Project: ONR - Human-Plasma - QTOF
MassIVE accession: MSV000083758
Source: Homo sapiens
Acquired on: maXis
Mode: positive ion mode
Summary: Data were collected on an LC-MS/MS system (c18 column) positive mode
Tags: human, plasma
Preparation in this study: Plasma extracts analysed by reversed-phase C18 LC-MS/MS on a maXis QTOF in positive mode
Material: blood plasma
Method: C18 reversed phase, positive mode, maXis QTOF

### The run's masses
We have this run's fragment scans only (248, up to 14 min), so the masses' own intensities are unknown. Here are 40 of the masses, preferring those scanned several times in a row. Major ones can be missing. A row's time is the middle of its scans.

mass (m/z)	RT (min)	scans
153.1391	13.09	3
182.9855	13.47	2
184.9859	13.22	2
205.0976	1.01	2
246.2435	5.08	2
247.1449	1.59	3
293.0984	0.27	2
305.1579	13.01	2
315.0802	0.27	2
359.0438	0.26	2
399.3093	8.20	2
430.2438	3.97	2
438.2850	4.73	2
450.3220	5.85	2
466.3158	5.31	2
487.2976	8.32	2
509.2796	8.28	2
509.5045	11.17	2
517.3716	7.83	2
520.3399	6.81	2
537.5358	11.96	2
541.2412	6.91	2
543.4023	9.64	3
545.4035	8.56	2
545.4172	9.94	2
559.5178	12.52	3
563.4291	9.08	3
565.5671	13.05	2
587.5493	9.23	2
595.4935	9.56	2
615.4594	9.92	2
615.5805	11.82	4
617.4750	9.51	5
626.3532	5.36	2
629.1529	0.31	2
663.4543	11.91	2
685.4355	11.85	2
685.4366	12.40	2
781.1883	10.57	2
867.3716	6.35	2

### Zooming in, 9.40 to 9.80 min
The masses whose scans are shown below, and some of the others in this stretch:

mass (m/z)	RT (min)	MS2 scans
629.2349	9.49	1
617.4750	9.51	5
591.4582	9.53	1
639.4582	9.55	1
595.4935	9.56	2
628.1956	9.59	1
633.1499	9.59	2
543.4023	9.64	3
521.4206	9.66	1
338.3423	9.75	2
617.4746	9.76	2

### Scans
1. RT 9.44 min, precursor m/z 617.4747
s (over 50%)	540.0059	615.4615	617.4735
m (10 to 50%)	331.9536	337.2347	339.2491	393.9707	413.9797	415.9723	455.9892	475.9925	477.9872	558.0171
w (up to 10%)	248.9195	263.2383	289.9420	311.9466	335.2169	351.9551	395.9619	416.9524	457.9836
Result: Best ion formula, uncertain: C36H66NaO6+. A better scan would help confirm this. Much of the strong signal is not assigned to this ion.

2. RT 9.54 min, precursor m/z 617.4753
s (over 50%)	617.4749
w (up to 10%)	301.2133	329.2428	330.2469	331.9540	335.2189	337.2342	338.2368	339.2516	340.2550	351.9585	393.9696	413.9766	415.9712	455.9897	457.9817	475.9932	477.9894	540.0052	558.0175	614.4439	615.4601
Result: Best ion formula, uncertain: C36H66NaO6+. A better scan would help confirm this.

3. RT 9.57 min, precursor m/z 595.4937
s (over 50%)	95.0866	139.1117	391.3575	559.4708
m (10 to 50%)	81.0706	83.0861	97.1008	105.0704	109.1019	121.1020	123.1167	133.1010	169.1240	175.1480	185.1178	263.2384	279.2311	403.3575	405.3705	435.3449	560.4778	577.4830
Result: Likely formula C36H66O6 ([M+H]+, ion C36H67O6+). Estimated probability 0.77.
Assigned peaks:
81.0706 C6H9+
83.0861 C6H11+
95.0866 C7H11+
97.1008 C7H13+
105.0704 C8H9+
109.1019 C8H13+
121.1020 C9H13+
123.1167 C9H15+
133.1010 C10H13+
139.1117 C9H15O+
175.1480 C13H19+
185.1178 C10H17O3+
263.2384 C18H31O+
391.3575 C26H47O2+
403.3575 C27H47O2+
577.4830 C36H65O5+ (H2O lost)

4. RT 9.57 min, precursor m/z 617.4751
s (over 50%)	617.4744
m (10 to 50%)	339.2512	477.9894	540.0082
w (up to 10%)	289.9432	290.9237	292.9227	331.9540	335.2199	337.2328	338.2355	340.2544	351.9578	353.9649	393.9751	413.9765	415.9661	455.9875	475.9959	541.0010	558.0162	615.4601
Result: Comes out with scan 3, and together they fit one molecule, C36H66O6, as [M+H]+ there and [M+Na]+ here. The ion is then C36H66NaO6+.

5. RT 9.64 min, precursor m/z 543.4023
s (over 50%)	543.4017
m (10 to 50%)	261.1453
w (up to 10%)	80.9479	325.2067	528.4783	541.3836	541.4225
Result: Best ion formula, uncertain: C32H56NaO5+. Another ion of the same compound would help confirm this.

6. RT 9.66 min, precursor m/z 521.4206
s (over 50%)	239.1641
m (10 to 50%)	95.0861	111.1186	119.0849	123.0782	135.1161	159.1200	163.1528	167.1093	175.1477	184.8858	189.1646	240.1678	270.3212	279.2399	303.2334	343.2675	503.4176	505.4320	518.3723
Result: Best ion formula, uncertain: C32H57O5+. Much of the strong signal is not assigned to this ion.

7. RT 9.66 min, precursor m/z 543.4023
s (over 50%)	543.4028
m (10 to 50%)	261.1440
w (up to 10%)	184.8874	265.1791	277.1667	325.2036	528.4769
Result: Best ion formula, uncertain: C32H56NaO5+. Another ion of the same compound would help confirm this.

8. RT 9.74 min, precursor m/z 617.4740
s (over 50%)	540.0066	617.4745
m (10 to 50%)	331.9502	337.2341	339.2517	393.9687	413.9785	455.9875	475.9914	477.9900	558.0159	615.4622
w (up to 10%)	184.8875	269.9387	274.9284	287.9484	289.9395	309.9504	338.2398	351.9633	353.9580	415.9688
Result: Best ion formula, uncertain: C36H66NaO6+. A better scan would help confirm this. Much of the strong signal is not assigned to this ion.

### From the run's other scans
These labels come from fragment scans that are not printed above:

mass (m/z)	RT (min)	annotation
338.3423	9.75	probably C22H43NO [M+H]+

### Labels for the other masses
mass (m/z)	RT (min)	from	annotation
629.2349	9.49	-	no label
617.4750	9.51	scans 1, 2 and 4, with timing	probably [M+Na]+ of the molecule that gives 595.4935 (C36H66O6)
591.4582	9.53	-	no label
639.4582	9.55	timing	probably [M+2Na-H]+ of the molecule that gives 595.4935 (C36H66O6)
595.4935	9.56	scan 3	probably C36H66O6 [M+H]+
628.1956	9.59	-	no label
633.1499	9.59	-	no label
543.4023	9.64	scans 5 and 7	tentatively C32H56NaO5+
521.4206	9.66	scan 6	tentatively C32H57O5+ (the spectrum may be mixed)
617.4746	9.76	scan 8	tentatively C36H66NaO6+ (the spectrum may be mixed)

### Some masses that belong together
- At 9.56 min, 3 masses probably come from one molecule, C36H66O6: 595.4935 [M+H]+, 617.4750 [M+Na]+ and 639.4582 [M+2Na-H]+.